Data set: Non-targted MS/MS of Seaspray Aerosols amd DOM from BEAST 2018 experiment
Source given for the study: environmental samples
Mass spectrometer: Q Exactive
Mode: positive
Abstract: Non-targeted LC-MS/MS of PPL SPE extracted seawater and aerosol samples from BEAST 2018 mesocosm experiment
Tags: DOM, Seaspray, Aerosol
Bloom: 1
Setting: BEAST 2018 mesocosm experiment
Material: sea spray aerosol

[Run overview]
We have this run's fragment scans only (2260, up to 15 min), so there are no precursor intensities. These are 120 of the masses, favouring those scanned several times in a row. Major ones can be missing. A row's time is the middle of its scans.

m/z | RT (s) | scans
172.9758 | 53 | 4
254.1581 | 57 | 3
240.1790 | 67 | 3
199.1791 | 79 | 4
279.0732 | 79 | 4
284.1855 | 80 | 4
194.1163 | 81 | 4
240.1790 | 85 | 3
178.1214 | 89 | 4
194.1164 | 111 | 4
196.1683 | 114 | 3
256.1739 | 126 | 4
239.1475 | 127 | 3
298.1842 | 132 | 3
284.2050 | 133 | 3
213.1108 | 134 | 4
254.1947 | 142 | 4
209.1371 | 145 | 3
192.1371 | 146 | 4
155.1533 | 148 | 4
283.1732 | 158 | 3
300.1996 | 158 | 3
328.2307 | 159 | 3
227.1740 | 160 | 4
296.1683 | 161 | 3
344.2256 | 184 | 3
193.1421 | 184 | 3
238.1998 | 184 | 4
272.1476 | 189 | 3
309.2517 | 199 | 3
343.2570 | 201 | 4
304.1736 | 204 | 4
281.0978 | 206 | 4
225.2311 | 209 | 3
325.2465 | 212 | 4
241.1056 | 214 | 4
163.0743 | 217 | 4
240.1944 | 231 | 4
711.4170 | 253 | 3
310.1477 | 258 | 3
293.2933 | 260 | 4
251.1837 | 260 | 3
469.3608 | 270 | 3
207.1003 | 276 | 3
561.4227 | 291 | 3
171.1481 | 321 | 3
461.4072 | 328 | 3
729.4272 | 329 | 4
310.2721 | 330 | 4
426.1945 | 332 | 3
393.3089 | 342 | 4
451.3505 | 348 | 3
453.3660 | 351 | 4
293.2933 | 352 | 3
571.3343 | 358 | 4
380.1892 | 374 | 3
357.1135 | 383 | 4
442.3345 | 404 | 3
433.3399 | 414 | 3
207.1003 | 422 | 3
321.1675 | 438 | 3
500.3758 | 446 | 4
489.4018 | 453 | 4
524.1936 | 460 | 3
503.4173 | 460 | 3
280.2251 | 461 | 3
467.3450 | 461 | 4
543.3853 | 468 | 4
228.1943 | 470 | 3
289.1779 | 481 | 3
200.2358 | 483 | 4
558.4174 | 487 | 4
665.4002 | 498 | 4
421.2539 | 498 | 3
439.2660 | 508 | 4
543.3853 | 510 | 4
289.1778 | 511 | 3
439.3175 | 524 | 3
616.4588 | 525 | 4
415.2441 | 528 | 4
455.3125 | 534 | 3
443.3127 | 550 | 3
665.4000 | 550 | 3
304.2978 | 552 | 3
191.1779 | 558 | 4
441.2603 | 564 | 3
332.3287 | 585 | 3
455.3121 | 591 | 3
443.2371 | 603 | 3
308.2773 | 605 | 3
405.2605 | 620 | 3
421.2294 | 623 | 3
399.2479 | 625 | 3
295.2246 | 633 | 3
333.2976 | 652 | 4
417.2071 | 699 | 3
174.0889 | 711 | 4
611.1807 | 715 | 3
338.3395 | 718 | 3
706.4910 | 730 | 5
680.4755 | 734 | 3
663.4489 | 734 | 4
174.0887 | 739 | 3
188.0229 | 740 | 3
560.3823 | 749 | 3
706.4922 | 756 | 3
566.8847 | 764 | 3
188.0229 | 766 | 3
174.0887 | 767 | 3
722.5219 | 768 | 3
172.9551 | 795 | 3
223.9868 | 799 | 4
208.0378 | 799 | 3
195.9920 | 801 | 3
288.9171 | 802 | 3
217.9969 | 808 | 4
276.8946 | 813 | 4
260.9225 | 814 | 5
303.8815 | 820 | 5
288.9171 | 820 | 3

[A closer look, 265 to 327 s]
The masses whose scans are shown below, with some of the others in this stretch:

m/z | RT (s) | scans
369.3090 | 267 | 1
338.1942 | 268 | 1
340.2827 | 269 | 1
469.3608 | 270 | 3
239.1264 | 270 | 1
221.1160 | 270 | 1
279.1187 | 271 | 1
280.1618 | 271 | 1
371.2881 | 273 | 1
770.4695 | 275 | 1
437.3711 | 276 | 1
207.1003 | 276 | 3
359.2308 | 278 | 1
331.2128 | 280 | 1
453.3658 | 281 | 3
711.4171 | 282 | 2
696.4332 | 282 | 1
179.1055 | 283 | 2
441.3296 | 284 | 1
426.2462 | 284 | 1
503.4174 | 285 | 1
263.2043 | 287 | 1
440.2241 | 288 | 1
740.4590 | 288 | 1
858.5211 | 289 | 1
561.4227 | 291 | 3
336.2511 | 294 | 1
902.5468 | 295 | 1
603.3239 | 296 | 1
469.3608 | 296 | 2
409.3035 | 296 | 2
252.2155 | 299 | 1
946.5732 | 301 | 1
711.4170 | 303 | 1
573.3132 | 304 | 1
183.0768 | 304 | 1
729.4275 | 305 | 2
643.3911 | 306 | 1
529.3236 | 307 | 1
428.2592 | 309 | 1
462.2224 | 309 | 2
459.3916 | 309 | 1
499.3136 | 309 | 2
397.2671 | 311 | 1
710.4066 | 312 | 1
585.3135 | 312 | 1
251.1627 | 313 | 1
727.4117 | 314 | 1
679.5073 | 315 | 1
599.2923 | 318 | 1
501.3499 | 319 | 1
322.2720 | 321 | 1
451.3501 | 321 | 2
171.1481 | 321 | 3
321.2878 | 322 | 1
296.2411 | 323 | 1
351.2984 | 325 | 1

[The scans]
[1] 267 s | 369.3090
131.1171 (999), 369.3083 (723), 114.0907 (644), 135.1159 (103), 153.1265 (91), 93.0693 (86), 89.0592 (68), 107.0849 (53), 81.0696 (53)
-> Formula only (level 4): ion C21H41N2O3+; adduct uncertain.
Assigned peaks:
  81.0696 C6H9+
  93.0693 C7H9+
  107.0849 C8H11+
  114.0907 C6H12NO+
  131.1171 C6H15N2O+
  135.1159 C10H15+
  153.1265 C10H17O+
  369.3083 C21H41N2O3+ (precursor)

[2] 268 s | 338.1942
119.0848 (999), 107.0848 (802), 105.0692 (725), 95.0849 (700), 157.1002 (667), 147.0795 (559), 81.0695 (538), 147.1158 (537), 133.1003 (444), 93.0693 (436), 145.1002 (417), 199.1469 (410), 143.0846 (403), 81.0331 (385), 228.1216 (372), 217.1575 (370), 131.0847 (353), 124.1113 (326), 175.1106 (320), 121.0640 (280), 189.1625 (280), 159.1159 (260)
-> Best ion formula, uncertain: C18H28NO5+.
Assigned peaks:
  81.0331 C5H5O+
  81.0695 C6H9+
  93.0693 C7H9+
  95.0849 C7H11+
  105.0692 C8H9+
  107.0848 C8H11+
  119.0848 C9H11+
  121.0640 C8H9O+
  124.1113 C8H14N+
  131.0847 C10H11+
  133.1003 C10H13+
  143.0846 C11H11+
  145.1002 C11H13+
  147.0795 C10H11O+
  147.1158 C11H15+
  157.1002 C12H13+
  159.1159 C12H15+
  175.1106 C12H15O+
  189.1625 C14H21+
  199.1469 C15H19+
  217.1575 C15H21O+
  228.1216 C11H18NO4+

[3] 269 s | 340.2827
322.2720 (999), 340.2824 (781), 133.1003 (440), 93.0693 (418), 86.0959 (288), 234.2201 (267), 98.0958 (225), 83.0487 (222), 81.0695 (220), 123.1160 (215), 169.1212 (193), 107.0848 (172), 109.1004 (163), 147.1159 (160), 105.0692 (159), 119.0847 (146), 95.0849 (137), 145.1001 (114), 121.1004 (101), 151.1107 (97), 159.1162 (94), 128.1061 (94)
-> Likely formula C20H37NO3 ([M+H]+, ion C20H38NO3+).
Assigned peaks:
  81.0695 C6H9+
  83.0487 C5H7O+
  86.0959 C5H12N+
  93.0693 C7H9+
  95.0849 C7H11+
  98.0958 C6H12N+
  105.0692 C8H9+
  107.0848 C8H11+
  109.1004 C8H13+
  119.0847 C9H11+
  121.1004 C9H13+
  123.1160 C9H15+
  128.1061 C7H14NO+
  133.1003 C10H13+
  145.1001 C11H13+
  147.1159 C11H15+
  151.1107 C10H15O+
  159.1162 C12H15+
  169.1212 C10H17O2+
  234.2201 C16H28N+
  322.2720 C20H36NO2+ (H2O lost)
  340.2824 C20H38NO3+ (precursor)

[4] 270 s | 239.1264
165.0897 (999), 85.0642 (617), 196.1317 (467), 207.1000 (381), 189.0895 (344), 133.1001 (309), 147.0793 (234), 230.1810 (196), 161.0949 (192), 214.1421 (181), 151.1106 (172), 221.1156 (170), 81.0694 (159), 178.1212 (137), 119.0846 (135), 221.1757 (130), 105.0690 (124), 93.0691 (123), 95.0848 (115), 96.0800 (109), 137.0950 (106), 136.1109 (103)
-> The ion is C13H19O4+.
Assigned peaks:
  81.0694 C6H9+
  85.0642 C5H9O+
  93.0691 C7H9+
  95.0848 C7H11+
  105.0690 C8H9+
  119.0846 C9H11+
  133.1001 C10H13+
  137.0950 C9H13O+
  147.0793 C10H11O+ (C3H8O3 lost)
  151.1106 C10H15O+ (C3H4O3 lost)
  161.0949 C11H13O+ (C2H6O3 lost)
  165.0897 C10H13O2+ (C3H6O2 lost)
  189.0895 C12H13O2+
  207.1000 C12H15O3+ (CH4O lost)
  221.1156 C13H17O3+ (H2O lost)

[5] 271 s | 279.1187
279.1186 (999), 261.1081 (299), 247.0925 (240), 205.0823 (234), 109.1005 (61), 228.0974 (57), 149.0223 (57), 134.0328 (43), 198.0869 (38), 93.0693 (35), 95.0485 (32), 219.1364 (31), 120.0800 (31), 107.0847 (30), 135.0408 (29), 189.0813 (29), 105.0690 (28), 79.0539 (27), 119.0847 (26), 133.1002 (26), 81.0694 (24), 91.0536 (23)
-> Precursor loses H2O to 261.1081, CH4O to 247.0925. Tentative formulas, best first: C13H20NaO5+, score 0.56. Top candidate: [M+Na]+ of C13H20O5. Assuming C13H20NaO5+: assigned ions: 261.1081 C13H18NaO4+, 247.0925 C12H16NaO4+, 205.0823 C10H14NaO3+, 149.0223 C8H5O3+, 135.0408 C6H8NaO2+, 133.1002 C10H13+, 119.0847 C9H11+, 109.1005 C8H13+, 107.0847 C8H11+, 105.0690 C8H9+, 95.0485 C6H7O+, 93.0693 C7H9+, 91.0536 C7H7+, 81.0694 C6H9+, 79.0539 C6H7+.

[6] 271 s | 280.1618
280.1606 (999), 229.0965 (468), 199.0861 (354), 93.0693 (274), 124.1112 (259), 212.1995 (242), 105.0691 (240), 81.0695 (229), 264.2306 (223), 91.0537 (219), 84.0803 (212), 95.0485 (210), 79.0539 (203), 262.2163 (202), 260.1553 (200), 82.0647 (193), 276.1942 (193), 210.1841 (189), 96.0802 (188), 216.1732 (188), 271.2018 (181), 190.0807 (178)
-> Precursor loses HF to 260.1553. Low-mass fragments fit 124.1112 C8H14N+, 96.0802 C6H10N+, 95.0485 C6H7O+, 93.0693 C7H9+, 84.0803 C5H10N+, 82.0647 C5H8N+, 81.0695 C6H9+, 79.0539 C6H7+. Often a marker: 84.0803 (lysine or pipecolate immonium); isomers are possible.

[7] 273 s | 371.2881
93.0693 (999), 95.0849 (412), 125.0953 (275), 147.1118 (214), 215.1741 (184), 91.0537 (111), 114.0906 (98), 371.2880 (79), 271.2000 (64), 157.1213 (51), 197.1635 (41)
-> Likely formula C20H38N2O4 ([M+H]+, ion C20H39N2O4+).
Assigned peaks:
  91.0537 C7H7+
  93.0693 C7H9+
  95.0849 C7H11+
  114.0906 C6H12NO+
  125.0953 C8H13O+
  147.1118 C6H15N2O2+
  157.1213 C9H17O2+
  197.1635 C11H21N2O+
  215.1741 C11H23N2O2+
  271.2000 C14H27N2O3+
  371.2880 C20H39N2O4+ (precursor)

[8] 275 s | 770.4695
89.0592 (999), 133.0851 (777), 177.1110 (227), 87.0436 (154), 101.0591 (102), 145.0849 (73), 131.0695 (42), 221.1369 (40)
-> Likely formula C33H68O18 ([M+NH4]+, ion C33H72NO18+).
Chance of each structure for C33H68O18 [M+NH4]+:
  OCCOCCOCCOCCOCCOCC(COCCOCCOCCOCCOCCO)OCCOCCOCCOCCOCCO (0.13)
  not listed (0.87)
Assigned peaks:
  87.0436 C4H7O2+
  89.0592 C4H9O2+
  101.0591 C5H9O2+
  131.0695 C6H11O3+
  133.0851 C6H13O3+
  145.0849 C7H13O3+
  177.1110 C8H17O4+
  221.1369 C10H21O5+

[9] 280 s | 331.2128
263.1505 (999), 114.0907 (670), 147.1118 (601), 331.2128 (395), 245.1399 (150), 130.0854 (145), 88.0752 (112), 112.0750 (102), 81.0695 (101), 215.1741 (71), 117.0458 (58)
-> Precursor loses C5H8 to 263.1505. Low-mass fragments fit 147.1118 C6H15N2O2+, 130.0854 C6H12NO2+, 114.0907 C6H12NO+, 112.0750 C6H10NO+, 88.0752 C4H10NO+, 81.0695 C6H9+.

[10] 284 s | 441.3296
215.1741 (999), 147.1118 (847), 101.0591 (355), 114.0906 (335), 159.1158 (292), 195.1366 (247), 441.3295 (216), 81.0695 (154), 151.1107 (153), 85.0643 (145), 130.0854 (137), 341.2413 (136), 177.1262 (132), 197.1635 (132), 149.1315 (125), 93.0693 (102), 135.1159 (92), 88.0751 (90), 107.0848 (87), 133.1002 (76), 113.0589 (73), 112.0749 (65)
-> Tentative formulas, best first: C24H45N2O5+, score 0.81. Assuming C24H45N2O5+: fragment formulas: 341.2413 C18H33N2O4+, 215.1741 C11H23N2O2+, 197.1635 C11H21N2O+, 195.1366 C12H19O2+, 177.1262 C12H17O+, 159.1158 C12H15+, 151.1107 C10H15O+, 149.1315 C11H17+, 147.1118 C6H15N2O2+, 135.1159 C10H15+, 133.1002 C10H13+, 130.0854 C6H12NO2+, 114.0906 C6H12NO+, 113.0589 C6H9O2+, 112.0749 C6H10NO+, 107.0848 C8H11+, 101.0591 C5H9O2+, 93.0693 C7H9+, 88.0751 C4H10NO+, 85.0643 C5H9O+, 81.0695 C6H9+.

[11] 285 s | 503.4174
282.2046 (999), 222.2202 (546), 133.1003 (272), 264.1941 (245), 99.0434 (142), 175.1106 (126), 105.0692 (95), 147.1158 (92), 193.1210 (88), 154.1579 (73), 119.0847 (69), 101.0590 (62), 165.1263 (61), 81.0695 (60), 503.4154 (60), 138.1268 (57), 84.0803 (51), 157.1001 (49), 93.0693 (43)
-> Tentative formulas, best first: C31H55N2O3+, score 0.85. Top candidate: [M+H]+ of C31H54N2O3. Assuming C31H55N2O3+: fragment formulas: 282.2046 C16H28NO3+, 264.1941 C16H26NO2+, 222.2202 C15H28N+, 193.1210 C12H17O2+, 175.1106 C12H15O+, 165.1263 C11H17O+, 157.1001 C12H13+, 154.1579 C10H20N+, 147.1158 C11H15+, 138.1268 C9H16N+, 133.1003 C10H13+, 119.0847 C9H11+, 105.0692 C8H9+, 101.0590 C5H9O2+, 99.0434 C5H7O2+, 93.0693 C7H9+, 84.0803 C5H10N+, 81.0695 C6H9+.

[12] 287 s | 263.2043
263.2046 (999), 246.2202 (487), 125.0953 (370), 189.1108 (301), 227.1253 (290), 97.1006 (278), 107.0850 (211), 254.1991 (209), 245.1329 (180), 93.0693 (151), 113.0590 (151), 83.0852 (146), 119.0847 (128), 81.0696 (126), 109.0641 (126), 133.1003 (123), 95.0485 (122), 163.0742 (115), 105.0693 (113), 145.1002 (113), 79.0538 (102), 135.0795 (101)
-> Unknown.

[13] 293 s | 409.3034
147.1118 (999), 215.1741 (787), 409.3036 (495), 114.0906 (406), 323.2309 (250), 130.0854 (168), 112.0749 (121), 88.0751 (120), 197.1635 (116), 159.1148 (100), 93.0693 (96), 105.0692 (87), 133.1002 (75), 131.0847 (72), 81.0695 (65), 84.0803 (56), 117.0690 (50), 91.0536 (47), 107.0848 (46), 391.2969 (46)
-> Likely formula C23H40N2O4 ([M+H]+, ion C23H41N2O4+).
Assigned peaks:
  81.0695 C6H9+
  84.0803 C5H10N+
  88.0751 C4H10NO+
  91.0536 C7H7+
  93.0693 C7H9+
  105.0692 C8H9+
  107.0848 C8H11+
  112.0749 C6H10NO+
  114.0906 C6H12NO+
  117.0690 C9H9+
  130.0854 C6H12NO2+
  131.0847 C10H11+
  133.1002 C10H13+
  147.1118 C6H15N2O2+
  159.1148 C12H15+
  197.1635 C11H21N2O+
  215.1741 C11H23N2O2+
  323.2309 C18H31N2O3+ (C5H10O lost)
  409.3036 C23H41N2O4+ (precursor)

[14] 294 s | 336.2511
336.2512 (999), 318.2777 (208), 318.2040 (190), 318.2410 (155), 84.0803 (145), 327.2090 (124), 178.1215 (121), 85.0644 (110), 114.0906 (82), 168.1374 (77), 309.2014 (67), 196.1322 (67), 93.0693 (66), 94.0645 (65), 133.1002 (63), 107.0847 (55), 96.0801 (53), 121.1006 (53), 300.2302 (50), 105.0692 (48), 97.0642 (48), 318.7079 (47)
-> Best ion formula, uncertain: C20H34NO3+.
Assigned peaks:
  84.0803 C5H10N+
  85.0644 C5H9O+
  93.0693 C7H9+
  94.0645 C6H8N+
  96.0801 C6H10N+
  97.0642 C6H9O+
  105.0692 C8H9+
  107.0847 C8H11+
  114.0906 C6H12NO+
  121.1006 C9H13+
  133.1002 C10H13+
  168.1374 C10H18NO+
  178.1215 C11H16NO+
  196.1322 C11H18NO2+
  300.2302 C20H30NO+ (2 H2O lost)
  318.2410 C20H32NO2+ (H2O lost)
  336.2512 C20H34NO3+ (precursor)

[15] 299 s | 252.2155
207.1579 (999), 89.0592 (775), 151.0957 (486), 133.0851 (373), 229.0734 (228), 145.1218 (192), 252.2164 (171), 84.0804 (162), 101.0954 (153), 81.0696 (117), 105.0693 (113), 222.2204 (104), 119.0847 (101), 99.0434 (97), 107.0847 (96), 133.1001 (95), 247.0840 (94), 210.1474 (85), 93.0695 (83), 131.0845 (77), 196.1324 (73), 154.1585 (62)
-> Precursor loses C2H7N to 207.1579. Low-mass fragments fit 151.0957 C6H15O4+.

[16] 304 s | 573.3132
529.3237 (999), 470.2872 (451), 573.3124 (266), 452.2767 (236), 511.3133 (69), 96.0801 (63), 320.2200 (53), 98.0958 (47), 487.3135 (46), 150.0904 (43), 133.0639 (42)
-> Best ion formula, uncertain: C31H45N2O8+.
Assigned peaks:
  96.0801 C6H10N+
  98.0958 C6H12N+
  133.0639 C9H9O+
  150.0904 C9H12NO+
  320.2200 C19H30NO3+
  452.2767 C28H38NO4+
  470.2872 C28H40NO5+
  487.3135 C28H43N2O5+ (C3H2O3 lost)
  511.3133 C30H43N2O5+ (CH2O3 lost)
  529.3237 C30H45N2O6+ (CO2 lost)
  573.3124 C31H45N2O8+ (precursor)

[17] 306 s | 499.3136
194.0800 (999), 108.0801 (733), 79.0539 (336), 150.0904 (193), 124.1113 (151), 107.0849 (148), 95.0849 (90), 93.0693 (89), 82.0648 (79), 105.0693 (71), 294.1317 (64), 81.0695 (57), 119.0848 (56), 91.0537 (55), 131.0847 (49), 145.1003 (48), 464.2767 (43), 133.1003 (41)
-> Best ion formula, uncertain: C29H43N2O5+.
Assigned peaks:
  79.0539 C6H7+
  81.0695 C6H9+
  82.0648 C5H8N+
  91.0537 C7H7+
  93.0693 C7H9+
  95.0849 C7H11+
  105.0693 C8H9+
  107.0849 C8H11+
  108.0801 C7H10N+
  119.0848 C9H11+
  124.1113 C8H14N+
  131.0847 C10H11+
  133.1003 C10H13+
  145.1003 C11H13+
  150.0904 C9H12NO+
  194.0800 C10H12NO3+
  294.1317 C15H20NO5+
  464.2767 C29H38NO4+ (H2O + NH3 lost)

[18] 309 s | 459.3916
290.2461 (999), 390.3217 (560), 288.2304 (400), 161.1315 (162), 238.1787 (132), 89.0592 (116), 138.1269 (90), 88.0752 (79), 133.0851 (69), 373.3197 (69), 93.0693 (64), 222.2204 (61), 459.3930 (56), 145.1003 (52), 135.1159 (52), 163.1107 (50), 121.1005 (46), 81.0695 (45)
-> Tentative formulas, best first: C29H51N2O2+, score 0.78. Top candidate: [M+H]+ of C29H50N2O2. Assuming C29H51N2O2+: assigned product ions: 373.3197 C24H41N2O+, 290.2461 C19H32NO+, 288.2304 C19H30NO+, 238.1787 C14H24NO2+, 222.2204 C15H28N+, 163.1107 C11H15O+, 161.1315 C12H17+, 145.1003 C11H13+, 138.1269 C9H16N+, 135.1159 C10H15+, 121.1005 C9H13+, 93.0693 C7H9+, 88.0752 C4H10NO+, 81.0695 C6H9+.

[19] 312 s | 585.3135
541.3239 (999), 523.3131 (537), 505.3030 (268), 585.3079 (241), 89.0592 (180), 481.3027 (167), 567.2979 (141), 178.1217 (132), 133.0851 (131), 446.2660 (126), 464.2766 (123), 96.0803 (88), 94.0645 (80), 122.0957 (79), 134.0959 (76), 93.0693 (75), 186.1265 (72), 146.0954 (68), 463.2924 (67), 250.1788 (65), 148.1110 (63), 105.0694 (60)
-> Precursor loses CO2 to 541.3239. Low-mass fragments fit 148.1110 C10H14N+, 146.0954 C10H12N+, 134.0959 C9H12N+, 133.0851 C6H13O3+, 122.0957 C8H12N+, 105.0694 C8H9+, 96.0803 C6H10N+, 94.0645 C6H8N+, 93.0693 C7H9+, 89.0592 C4H9O2+. Often a marker: 89.0592 (polyethylene glycol unit); isomers are possible. Tentative formulas, best first: C32H45N2O8+, score 0.42.

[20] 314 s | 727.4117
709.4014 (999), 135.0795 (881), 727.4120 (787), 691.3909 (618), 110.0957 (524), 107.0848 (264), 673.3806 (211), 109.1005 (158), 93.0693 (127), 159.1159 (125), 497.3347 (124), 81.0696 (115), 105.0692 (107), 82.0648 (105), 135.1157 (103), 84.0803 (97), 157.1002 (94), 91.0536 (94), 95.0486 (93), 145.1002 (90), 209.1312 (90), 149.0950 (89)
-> Precursor loses H2O to 709.4014, 2 H2O to 691.3909, 3 H2O to 673.3806. Tentative formulas, best first: C40H59N2O10+, score 0.69. Top candidate: [M+H]+ of C40H58N2O10. Assuming C40H59N2O10+: assigned product ions: 709.4014 C40H57N2O9+, 691.3909 C40H55N2O8+, 673.3806 C40H53N2O7+, 497.3347 C30H45N2O4+, 209.1312 C16H17+, 159.1159 C12H15+, 157.1002 C12H13+, 149.0950 C10H13O+, 145.1002 C11H13+, 135.1157 C10H15+, 135.0795 C9H11O+, 110.0957 C7H12N+, 109.1005 C8H13+, 107.0848 C8H11+, 105.0692 C8H9+, 95.0486 C6H7O+, 93.0693 C7H9+, 91.0536 C7H7+, 84.0803 C5H10N+, 82.0648 C5H8N+, 81.0696 C6H9+.

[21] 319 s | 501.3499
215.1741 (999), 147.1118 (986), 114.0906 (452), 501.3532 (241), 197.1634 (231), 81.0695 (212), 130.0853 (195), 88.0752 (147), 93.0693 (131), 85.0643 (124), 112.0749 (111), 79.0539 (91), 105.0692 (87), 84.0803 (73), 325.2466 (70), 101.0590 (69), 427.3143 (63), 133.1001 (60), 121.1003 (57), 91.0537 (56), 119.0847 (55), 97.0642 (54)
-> Best ion formula, uncertain: C26H49N2O7+.
Assigned peaks:
  79.0539 C6H7+
  81.0695 C6H9+
  84.0803 C5H10N+
  85.0643 C5H9O+
  88.0752 C4H10NO+
  91.0537 C7H7+
  93.0693 C7H9+
  97.0642 C6H9O+
  101.0590 C5H9O2+
  105.0692 C8H9+
  112.0749 C6H10NO+
  114.0906 C6H12NO+
  119.0847 C9H11+
  121.1003 C9H13+
  130.0853 C6H12NO2+
  133.1001 C10H13+
  147.1118 C6H15N2O2+
  197.1634 C11H21N2O+
  215.1741 C11H23N2O2+
  325.2466 C18H33N2O3+
  427.3143 C23H43N2O5+ (C3H6O2 lost)
  501.3532 C26H49N2O7+ (precursor)

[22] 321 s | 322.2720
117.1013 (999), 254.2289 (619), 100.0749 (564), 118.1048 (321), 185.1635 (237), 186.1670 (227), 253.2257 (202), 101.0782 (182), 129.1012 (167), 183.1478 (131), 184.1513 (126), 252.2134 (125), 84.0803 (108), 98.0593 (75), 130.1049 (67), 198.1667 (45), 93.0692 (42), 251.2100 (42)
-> Low-mass fragments fit 117.1013 C5H13N2O+, 100.0749 C5H10NO+, 98.0593 C5H8NO+, 84.0803 C5H10N+.

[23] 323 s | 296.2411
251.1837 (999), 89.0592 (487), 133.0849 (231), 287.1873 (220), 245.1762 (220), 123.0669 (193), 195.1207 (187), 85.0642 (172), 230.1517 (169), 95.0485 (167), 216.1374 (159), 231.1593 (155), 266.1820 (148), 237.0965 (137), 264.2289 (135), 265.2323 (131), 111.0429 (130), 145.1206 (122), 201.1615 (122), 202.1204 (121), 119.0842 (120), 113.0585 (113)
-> Likely formula C14H30O5 ([M+NH4]+, ion C14H34NO5+). This scan alone may not settle the call.
Chance of each structure for C14H30O5 [M+NH4]+:
  1-[2-[2-[2-(2-ethoxyethoxy)ethoxy]ethoxy]ethoxy]butane, CCCCOCCOCCOCCOCCOCC (0.32)
  not listed (0.68)
Assigned peaks:
  85.0642 C5H9O+
  89.0592 C4H9O2+
  95.0485 C6H7O+
  111.0429 C6H7O2+
  113.0585 C6H9O2+
  119.0842 C9H11+
  133.0849 C6H13O3+
  145.1206 C8H17O2+
  195.1207 C8H19O5+
  251.1837 C12H27O5+ (C2H7N lost)

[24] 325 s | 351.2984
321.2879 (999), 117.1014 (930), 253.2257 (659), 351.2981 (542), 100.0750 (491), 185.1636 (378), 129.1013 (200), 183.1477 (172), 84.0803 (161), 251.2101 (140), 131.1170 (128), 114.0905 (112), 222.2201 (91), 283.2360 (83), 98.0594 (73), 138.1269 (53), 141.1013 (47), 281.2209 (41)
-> Best ion formula, uncertain: C21H39N2O2+.
Assigned peaks:
  84.0803 C5H10N+
  98.0594 C5H8NO+
  100.0750 C5H10NO+
  114.0905 C6H12NO+
  117.1014 C5H13N2O+
  129.1013 C6H13N2O+
  131.1170 C6H15N2O+
  138.1269 C9H16N+
  141.1013 C7H13N2O+
  183.1477 C10H19N2O+
  185.1636 C10H21N2O+
  222.2201 C15H28N+
  251.2101 C15H27N2O+
  253.2257 C15H29N2O+ (C6H10O lost)
  281.2209 C16H29N2O2+ (C5H10 lost)
  283.2360 C16H31N2O2+ (C5H8 lost)
  321.2879 C20H37N2O+ (CH2O lost)
  351.2981 C21H39N2O2+ (precursor)

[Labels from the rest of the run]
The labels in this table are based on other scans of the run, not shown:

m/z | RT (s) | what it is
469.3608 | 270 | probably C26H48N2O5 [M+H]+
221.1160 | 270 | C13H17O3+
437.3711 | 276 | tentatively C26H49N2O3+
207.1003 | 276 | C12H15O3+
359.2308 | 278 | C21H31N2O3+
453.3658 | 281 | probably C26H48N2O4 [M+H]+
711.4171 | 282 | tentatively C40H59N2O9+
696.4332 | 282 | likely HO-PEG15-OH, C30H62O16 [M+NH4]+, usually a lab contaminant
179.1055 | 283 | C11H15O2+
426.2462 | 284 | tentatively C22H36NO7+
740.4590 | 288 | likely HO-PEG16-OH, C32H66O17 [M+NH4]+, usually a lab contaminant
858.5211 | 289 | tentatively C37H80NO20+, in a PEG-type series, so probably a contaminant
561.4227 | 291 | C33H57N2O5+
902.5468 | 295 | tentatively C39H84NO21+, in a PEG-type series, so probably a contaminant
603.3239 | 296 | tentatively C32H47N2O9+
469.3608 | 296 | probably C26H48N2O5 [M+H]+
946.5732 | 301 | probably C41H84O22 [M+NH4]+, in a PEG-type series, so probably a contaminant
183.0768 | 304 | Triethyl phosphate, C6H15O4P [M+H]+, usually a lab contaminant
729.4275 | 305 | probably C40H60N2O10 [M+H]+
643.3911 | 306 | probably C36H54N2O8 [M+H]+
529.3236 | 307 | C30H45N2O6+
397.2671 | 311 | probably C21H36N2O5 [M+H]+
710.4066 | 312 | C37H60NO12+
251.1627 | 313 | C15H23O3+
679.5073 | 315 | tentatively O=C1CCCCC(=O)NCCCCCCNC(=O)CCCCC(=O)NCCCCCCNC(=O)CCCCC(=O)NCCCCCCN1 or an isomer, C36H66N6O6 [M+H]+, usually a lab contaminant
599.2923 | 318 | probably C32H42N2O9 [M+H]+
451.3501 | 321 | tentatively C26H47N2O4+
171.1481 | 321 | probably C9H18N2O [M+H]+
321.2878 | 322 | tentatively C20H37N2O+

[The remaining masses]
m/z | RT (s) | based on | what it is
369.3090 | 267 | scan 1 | C21H41N2O3+
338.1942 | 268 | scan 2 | tentatively C18H28NO5+
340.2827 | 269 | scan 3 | probably C20H37NO3 [M+H]+
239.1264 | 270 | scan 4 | C13H19O4+
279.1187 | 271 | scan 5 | unassigned
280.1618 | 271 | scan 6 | unassigned
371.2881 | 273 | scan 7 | probably C20H38N2O4 [M+H]+
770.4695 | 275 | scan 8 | probably C33H68O18 [M+NH4]+, in a PEG-type series, so probably a contaminant
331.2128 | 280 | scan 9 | unassigned
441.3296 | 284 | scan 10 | unassigned
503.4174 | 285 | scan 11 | unassigned
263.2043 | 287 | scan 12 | unassigned
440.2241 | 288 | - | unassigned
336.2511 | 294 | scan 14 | tentatively C20H34NO3+
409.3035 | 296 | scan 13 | probably C23H40N2O4 [M+H]+
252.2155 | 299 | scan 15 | unassigned
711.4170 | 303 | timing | probably [M+H-H2O]+ of the molecule that gives 729.4275 (C40H60N2O10)
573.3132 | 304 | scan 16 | tentatively C31H45N2O8+
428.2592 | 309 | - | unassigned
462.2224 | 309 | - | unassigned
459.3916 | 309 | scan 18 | unassigned
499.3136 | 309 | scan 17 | tentatively C29H43N2O5+
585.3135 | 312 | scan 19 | unassigned
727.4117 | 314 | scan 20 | unassigned
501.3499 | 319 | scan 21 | tentatively C26H49N2O7+
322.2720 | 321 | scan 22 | unassigned
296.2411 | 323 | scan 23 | probably C14H30O5 [M+NH4]+
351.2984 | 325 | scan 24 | tentatively C21H39N2O2+

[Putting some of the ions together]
- At 305 s, 2 masses probably come from one molecule, C40H60N2O10: 729.4275 [M+H]+ and 711.4170 [M+H-H2O]+.